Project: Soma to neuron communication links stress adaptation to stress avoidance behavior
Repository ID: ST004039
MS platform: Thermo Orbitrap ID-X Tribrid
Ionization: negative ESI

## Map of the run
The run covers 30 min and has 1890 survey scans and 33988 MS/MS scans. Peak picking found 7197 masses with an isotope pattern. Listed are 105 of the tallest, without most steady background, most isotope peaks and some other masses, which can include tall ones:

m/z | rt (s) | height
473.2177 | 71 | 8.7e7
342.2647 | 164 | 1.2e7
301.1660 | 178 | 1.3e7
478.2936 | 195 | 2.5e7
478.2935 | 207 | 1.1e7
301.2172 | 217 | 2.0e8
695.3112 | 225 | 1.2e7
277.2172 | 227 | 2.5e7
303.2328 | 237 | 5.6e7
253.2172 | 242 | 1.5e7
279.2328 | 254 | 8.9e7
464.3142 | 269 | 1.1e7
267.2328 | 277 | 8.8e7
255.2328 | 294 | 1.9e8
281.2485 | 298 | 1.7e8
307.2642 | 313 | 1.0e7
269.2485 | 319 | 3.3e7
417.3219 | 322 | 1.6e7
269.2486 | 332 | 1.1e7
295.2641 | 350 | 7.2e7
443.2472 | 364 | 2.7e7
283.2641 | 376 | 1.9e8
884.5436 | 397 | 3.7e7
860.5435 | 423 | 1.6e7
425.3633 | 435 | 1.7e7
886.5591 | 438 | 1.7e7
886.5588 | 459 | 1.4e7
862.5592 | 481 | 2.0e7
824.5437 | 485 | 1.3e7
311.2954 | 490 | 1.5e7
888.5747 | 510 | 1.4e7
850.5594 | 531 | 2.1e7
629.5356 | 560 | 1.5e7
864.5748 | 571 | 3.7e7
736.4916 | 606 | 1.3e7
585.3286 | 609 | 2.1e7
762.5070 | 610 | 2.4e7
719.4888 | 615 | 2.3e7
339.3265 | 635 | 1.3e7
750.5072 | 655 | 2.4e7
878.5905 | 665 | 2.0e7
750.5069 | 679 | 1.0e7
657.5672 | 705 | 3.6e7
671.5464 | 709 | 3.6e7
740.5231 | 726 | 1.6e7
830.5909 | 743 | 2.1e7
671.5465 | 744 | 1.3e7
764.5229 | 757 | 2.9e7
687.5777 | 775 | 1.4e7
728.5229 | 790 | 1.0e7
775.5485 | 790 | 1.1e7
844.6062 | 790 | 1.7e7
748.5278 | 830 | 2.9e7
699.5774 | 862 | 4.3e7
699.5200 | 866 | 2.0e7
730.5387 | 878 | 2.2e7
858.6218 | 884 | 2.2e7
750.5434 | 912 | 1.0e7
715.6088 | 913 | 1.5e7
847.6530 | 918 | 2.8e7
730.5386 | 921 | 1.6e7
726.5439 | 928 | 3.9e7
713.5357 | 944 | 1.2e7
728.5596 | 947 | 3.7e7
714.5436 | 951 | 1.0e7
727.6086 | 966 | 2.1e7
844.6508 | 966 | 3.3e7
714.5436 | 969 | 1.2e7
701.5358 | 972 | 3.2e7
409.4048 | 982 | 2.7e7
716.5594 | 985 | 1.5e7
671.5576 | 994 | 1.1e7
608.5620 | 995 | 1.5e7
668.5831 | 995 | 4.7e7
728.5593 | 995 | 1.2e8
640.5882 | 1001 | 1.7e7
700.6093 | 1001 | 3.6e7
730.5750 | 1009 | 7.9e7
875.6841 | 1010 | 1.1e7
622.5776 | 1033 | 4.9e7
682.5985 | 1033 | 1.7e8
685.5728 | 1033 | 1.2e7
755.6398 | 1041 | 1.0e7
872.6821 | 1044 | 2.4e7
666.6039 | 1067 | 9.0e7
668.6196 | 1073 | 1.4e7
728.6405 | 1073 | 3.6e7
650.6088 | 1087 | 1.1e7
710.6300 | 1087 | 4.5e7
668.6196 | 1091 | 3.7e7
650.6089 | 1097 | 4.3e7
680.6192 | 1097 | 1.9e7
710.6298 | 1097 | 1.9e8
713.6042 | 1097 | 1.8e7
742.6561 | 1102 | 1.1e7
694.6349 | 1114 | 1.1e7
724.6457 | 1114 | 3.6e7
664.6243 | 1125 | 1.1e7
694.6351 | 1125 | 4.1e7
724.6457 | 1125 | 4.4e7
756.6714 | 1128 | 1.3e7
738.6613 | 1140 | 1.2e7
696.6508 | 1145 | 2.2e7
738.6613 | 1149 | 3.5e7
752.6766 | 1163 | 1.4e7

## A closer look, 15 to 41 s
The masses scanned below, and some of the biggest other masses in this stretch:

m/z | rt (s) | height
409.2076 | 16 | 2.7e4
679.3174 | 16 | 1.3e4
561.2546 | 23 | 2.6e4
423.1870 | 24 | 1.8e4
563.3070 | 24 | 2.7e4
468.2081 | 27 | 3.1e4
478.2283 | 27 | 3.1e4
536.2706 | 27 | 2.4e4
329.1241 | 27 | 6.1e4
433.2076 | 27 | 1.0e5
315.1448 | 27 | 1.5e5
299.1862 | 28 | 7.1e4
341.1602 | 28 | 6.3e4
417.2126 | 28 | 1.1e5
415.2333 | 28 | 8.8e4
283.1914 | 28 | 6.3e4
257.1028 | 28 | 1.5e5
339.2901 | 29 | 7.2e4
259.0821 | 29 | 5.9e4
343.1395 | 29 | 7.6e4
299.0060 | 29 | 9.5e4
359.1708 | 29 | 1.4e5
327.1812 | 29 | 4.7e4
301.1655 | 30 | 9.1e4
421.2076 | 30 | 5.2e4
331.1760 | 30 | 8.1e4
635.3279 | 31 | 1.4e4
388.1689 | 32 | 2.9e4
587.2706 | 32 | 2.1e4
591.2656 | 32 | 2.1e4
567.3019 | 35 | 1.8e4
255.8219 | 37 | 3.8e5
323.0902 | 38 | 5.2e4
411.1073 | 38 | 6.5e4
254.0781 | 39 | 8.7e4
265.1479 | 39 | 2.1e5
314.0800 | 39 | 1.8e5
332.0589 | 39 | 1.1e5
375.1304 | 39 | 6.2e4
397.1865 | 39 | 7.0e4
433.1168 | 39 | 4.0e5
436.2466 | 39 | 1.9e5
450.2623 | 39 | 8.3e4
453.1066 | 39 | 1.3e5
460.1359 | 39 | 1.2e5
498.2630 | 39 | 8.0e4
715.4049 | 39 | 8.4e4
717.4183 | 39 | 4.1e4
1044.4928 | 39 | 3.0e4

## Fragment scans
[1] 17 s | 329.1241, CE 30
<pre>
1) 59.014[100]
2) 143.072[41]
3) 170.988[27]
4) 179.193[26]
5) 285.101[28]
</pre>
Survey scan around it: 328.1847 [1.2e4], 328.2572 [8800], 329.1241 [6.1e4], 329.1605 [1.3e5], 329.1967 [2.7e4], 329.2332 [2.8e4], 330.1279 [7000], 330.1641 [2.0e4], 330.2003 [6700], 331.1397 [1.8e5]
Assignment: Best ion formula, uncertain: C15H21O8-. A better scan would help confirm this. Estimated probability 0.86. The spectrum may be mixed.
Peak formulas, by exact mass: 59.014 C2H3O2- | 143.072 C7H11O3-

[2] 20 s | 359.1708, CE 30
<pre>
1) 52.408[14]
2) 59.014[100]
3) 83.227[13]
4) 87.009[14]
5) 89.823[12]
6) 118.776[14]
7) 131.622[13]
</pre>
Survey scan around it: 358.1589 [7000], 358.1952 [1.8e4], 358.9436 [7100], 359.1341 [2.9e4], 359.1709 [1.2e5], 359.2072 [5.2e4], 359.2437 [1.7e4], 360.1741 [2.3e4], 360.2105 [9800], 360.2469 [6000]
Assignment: The ion is C17H27O8-. Estimated probability 0.99.
Peak formulas, by exact mass: 59.014 C2H3O2- | 87.009 C3H3O3-

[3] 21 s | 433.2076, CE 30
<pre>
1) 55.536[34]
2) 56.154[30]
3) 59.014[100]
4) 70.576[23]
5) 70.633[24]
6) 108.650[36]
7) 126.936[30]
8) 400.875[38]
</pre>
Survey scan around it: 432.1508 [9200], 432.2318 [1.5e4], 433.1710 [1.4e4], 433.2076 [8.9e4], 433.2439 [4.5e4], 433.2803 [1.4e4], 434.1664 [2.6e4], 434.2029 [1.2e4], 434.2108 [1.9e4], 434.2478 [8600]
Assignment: Best ion formula, uncertain: C20H33O10-. Some main peaks are unassigned, so the spectrum may be mixed.

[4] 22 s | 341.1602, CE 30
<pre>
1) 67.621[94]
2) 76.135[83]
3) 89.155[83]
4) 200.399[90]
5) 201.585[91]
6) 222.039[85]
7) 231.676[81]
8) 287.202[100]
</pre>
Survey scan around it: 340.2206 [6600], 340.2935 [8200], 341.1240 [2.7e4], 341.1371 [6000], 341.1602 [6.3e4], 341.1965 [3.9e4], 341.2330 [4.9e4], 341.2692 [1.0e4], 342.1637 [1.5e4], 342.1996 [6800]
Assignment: Best ion formula, uncertain: C17H25O7-. A better scan would help confirm this. Some main peaks are unassigned, so the spectrum may be mixed. The spectrum may be mixed.

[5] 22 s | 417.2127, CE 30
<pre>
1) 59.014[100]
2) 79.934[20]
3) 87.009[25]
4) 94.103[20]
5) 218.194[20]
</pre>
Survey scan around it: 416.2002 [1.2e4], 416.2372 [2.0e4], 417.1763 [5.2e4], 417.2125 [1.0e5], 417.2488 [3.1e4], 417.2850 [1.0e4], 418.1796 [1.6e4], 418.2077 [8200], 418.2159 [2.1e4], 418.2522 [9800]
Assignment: Best ion formula, uncertain: C20H33O9-. Estimated probability 0.85. The spectrum may be mixed.
Peak formulas, by exact mass: 59.014 C2H3O2- | 87.009 C3H3O3-

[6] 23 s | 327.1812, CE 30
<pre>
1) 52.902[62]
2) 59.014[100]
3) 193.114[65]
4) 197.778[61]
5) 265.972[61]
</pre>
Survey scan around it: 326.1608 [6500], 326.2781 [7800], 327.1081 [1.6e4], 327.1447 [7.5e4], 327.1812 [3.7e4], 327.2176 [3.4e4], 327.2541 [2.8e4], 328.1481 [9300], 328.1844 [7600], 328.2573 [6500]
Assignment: Best ion formula, uncertain: C17H27O6-. A better scan would help confirm this. The spectrum may be mixed.

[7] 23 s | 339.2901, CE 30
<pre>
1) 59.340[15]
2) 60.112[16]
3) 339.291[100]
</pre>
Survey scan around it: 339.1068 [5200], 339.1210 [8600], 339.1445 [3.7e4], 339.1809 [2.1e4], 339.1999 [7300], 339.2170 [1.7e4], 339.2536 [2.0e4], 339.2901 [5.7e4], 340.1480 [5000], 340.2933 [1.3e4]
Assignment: Best ion formula, uncertain: C21H39O3-. A better scan would help confirm this. The spectrum may be mixed.

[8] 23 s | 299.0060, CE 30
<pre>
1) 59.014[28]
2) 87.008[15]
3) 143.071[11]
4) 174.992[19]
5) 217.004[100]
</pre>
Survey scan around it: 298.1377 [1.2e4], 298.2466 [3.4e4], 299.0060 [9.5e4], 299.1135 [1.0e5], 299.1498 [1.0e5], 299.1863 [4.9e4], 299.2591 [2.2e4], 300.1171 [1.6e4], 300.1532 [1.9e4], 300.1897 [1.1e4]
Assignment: No confident formula. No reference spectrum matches. The spectrum may be mixed.

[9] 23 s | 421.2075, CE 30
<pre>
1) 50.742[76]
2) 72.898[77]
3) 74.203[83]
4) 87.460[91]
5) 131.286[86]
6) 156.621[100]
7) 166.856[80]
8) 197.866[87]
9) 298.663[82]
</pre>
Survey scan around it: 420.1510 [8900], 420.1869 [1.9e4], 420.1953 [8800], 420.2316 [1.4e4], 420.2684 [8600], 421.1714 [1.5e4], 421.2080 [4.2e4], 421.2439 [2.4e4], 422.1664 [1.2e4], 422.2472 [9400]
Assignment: Best ion formula, uncertain: C19H33O10-. A better scan would help confirm this. Some main peaks are unassigned, so the spectrum may be mixed. The spectrum may be mixed.

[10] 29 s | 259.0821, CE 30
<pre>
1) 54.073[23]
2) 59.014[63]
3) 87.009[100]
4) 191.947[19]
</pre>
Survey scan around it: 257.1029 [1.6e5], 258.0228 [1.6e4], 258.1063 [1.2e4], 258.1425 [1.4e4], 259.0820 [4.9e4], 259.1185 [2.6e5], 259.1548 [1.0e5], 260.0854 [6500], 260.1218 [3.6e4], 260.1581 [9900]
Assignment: Likely formula C11H16O7 ([M-H]-, ion C11H15O7-). Estimated probability 0.75. The spectrum may be mixed.
Peak formulas, by exact mass: 59.014 C2H3O2- | 87.009 C3H3O3-
Structure candidates for C11H16O7 [M-H]-, most likely first: CC(=O)OC1C(C)OC(O)(C(C)=O)C1(O)C(C)=O (0.10) | CC(=O)C1(O)OC(C)C(O)(C(C)=O)C1(O)C(C)=O (0.05) | methyl 4,6-diacetyloxyoxane-2-carboxylate, COC(=O)C1CC(OC(C)=O)CC(OC(C)=O)O1 (0.04) | other (0.81)

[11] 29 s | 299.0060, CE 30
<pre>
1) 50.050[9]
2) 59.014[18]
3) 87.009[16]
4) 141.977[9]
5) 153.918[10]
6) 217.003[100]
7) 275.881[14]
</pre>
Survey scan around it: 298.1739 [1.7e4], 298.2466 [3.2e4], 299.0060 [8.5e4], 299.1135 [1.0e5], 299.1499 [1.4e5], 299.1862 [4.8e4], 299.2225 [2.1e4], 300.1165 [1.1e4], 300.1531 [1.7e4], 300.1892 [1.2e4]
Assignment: No confident formula. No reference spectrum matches. The spectrum may be mixed.

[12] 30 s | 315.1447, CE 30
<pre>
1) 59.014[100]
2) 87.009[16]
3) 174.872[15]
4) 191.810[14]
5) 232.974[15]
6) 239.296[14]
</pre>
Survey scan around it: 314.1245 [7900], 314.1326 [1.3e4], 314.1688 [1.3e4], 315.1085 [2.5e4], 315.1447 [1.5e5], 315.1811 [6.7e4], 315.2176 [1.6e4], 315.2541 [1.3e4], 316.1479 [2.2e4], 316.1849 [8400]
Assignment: Best ion formula, uncertain: C15H23O7-. Estimated probability 0.59.
Peak formulas, by exact mass: 59.014 C2H3O2- | 87.009 C3H3O3-

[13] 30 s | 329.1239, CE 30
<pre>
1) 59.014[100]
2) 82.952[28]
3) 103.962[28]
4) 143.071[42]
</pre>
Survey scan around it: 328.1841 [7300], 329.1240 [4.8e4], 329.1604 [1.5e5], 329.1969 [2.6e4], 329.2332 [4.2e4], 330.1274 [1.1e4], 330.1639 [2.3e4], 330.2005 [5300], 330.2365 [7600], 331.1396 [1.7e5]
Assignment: Best ion formula, uncertain: C15H21O8-. Estimated probability 0.64. The spectrum may be mixed.
Peak formulas, by exact mass: 59.014 C2H3O2- | 143.071 C7H11O3-

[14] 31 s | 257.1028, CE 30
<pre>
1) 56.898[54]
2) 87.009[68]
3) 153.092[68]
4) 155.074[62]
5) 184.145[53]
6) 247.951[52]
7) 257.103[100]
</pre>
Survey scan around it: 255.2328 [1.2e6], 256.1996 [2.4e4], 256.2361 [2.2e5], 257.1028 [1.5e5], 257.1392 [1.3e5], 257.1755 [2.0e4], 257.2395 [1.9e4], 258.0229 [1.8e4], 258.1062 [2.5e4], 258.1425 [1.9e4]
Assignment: Best ion formula, uncertain: C12H17O6-. The spectrum may be mixed.

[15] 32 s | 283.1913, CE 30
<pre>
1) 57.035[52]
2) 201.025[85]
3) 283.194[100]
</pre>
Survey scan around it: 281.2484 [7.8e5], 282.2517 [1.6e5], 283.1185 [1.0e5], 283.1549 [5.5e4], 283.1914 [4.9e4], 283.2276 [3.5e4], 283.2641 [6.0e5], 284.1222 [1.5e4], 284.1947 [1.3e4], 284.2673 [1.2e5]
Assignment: The ion is C16H27O4-. A better scan would help confirm this. The spectrum may be mixed.

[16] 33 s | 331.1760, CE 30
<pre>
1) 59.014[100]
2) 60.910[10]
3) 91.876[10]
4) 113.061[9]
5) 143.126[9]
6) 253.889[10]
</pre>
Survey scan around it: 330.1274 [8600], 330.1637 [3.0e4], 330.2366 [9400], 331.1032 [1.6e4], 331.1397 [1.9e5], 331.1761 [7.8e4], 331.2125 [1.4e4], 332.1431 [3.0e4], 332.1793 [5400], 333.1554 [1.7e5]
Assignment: Best ion formula, uncertain: C16H27O7-. Estimated probability 0.59. The spectrum may be mixed.
Peak formulas, by exact mass: 59.014 C2H3O2- | 113.061 C6H9O2-

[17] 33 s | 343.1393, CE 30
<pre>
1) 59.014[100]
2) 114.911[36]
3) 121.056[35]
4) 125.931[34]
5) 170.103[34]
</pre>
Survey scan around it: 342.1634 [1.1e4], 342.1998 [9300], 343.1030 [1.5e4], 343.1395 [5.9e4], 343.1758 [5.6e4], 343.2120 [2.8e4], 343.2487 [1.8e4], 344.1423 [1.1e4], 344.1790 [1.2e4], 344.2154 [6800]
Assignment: The ion is C16H23O8-. A better scan would help confirm this. Some main peaks are unassigned, so the spectrum may be mixed. The spectrum may be mixed.

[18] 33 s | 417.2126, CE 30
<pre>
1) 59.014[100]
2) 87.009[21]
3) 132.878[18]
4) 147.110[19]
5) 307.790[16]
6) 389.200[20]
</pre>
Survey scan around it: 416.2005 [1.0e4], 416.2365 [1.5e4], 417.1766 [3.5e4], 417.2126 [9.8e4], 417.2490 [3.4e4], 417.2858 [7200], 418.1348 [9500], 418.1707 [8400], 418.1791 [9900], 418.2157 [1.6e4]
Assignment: The ion is C20H33O9-. A better scan would help confirm this. Estimated probability 0.95.
Peak formulas, by exact mass: 59.014 C2H3O2- | 87.009 C3H3O3-

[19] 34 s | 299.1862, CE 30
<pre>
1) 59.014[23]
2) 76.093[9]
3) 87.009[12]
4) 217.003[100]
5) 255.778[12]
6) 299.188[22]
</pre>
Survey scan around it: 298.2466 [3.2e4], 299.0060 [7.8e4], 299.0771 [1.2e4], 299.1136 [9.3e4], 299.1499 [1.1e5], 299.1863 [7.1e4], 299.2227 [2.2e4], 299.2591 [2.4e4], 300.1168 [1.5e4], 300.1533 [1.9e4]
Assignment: Best ion formula, uncertain: C16H27O5-. A better scan would help confirm this. Some main peaks are unassigned, so the spectrum may be mixed. The spectrum may be mixed.

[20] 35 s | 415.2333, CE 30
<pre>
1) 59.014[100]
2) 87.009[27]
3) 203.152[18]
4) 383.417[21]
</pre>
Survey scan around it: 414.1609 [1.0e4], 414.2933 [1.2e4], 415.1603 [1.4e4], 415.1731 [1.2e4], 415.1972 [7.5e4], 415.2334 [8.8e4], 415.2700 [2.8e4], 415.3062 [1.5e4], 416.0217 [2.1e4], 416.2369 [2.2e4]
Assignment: Best ion formula, uncertain: C21H35O8-. Estimated probability 0.88. The spectrum may be mixed.
Peak formulas, by exact mass: 59.014 C2H3O2- | 87.009 C3H3O3-

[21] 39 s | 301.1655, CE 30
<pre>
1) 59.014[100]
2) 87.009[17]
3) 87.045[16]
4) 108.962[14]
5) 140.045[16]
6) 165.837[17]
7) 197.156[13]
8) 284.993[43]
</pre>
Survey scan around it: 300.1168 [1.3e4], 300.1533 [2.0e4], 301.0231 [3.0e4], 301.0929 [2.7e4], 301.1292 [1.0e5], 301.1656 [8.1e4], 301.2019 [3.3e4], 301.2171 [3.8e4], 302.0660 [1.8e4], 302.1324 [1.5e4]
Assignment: Best ion formula, uncertain: C15H25O6-. Estimated probability 0.80. The spectrum may be mixed.
Peak formulas, by exact mass: 59.014 C2H3O2- | 87.009 C3H3O3- | 87.045 C4H7O2-

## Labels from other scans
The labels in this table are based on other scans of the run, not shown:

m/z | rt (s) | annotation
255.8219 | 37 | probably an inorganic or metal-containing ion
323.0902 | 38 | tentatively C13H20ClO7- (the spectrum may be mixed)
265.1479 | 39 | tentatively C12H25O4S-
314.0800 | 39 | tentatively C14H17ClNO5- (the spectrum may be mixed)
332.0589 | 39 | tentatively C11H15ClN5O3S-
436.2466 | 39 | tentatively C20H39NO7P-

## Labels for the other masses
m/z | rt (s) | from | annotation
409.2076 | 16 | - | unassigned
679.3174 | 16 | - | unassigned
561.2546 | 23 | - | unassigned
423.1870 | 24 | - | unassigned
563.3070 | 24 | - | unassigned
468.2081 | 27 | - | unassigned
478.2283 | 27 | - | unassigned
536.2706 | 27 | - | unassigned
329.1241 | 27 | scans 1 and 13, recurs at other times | tentatively C15H21O8- (the spectrum may be mixed) (perhaps background, or a peak's tail)
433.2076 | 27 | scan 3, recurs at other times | tentatively C20H33O10- (the spectrum may be mixed) (perhaps background, or a peak's tail)
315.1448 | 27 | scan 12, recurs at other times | tentatively C15H23O7- (perhaps background, or a peak's tail)
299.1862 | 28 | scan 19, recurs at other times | tentatively C16H27O5- (the spectrum may be mixed) (perhaps background, or a peak's tail)
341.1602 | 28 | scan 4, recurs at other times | tentatively C17H25O7- (the spectrum may be mixed) (perhaps background, or a peak's tail)
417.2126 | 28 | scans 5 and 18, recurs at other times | tentatively C20H33O9- (the spectrum may be mixed) (perhaps background, or a peak's tail)
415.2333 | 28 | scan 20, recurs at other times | tentatively C21H35O8- (the spectrum may be mixed) (perhaps background, or a peak's tail)
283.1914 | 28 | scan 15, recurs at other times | probably C16H27O4- (the spectrum may be mixed) (perhaps background, or a peak's tail)
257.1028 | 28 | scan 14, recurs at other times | tentatively C12H17O6- (the spectrum may be mixed) (perhaps background, or a peak's tail)
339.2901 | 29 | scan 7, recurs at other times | tentatively C21H39O3- (the spectrum may be mixed) (perhaps background, or a peak's tail)
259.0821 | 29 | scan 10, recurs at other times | probably C11H16O7 [M-H]- (the spectrum may be mixed) (perhaps background, or a peak's tail)
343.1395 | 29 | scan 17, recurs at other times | probably C16H23O8- (the spectrum may be mixed) (perhaps background, or a peak's tail)
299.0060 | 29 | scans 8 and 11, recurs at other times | unassigned (perhaps background, or a peak's tail)
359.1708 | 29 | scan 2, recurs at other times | C17H27O8- (perhaps background, or a peak's tail)
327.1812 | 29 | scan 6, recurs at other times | tentatively C17H27O6- (the spectrum may be mixed) (perhaps background, or a peak's tail)
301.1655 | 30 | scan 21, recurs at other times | tentatively C15H25O6- (the spectrum may be mixed) (perhaps background, or a peak's tail)
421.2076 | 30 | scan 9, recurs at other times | tentatively C19H33O10- (the spectrum may be mixed) (perhaps background, or a peak's tail)
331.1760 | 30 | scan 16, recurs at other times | tentatively C16H27O7- (the spectrum may be mixed) (perhaps background, or a peak's tail)
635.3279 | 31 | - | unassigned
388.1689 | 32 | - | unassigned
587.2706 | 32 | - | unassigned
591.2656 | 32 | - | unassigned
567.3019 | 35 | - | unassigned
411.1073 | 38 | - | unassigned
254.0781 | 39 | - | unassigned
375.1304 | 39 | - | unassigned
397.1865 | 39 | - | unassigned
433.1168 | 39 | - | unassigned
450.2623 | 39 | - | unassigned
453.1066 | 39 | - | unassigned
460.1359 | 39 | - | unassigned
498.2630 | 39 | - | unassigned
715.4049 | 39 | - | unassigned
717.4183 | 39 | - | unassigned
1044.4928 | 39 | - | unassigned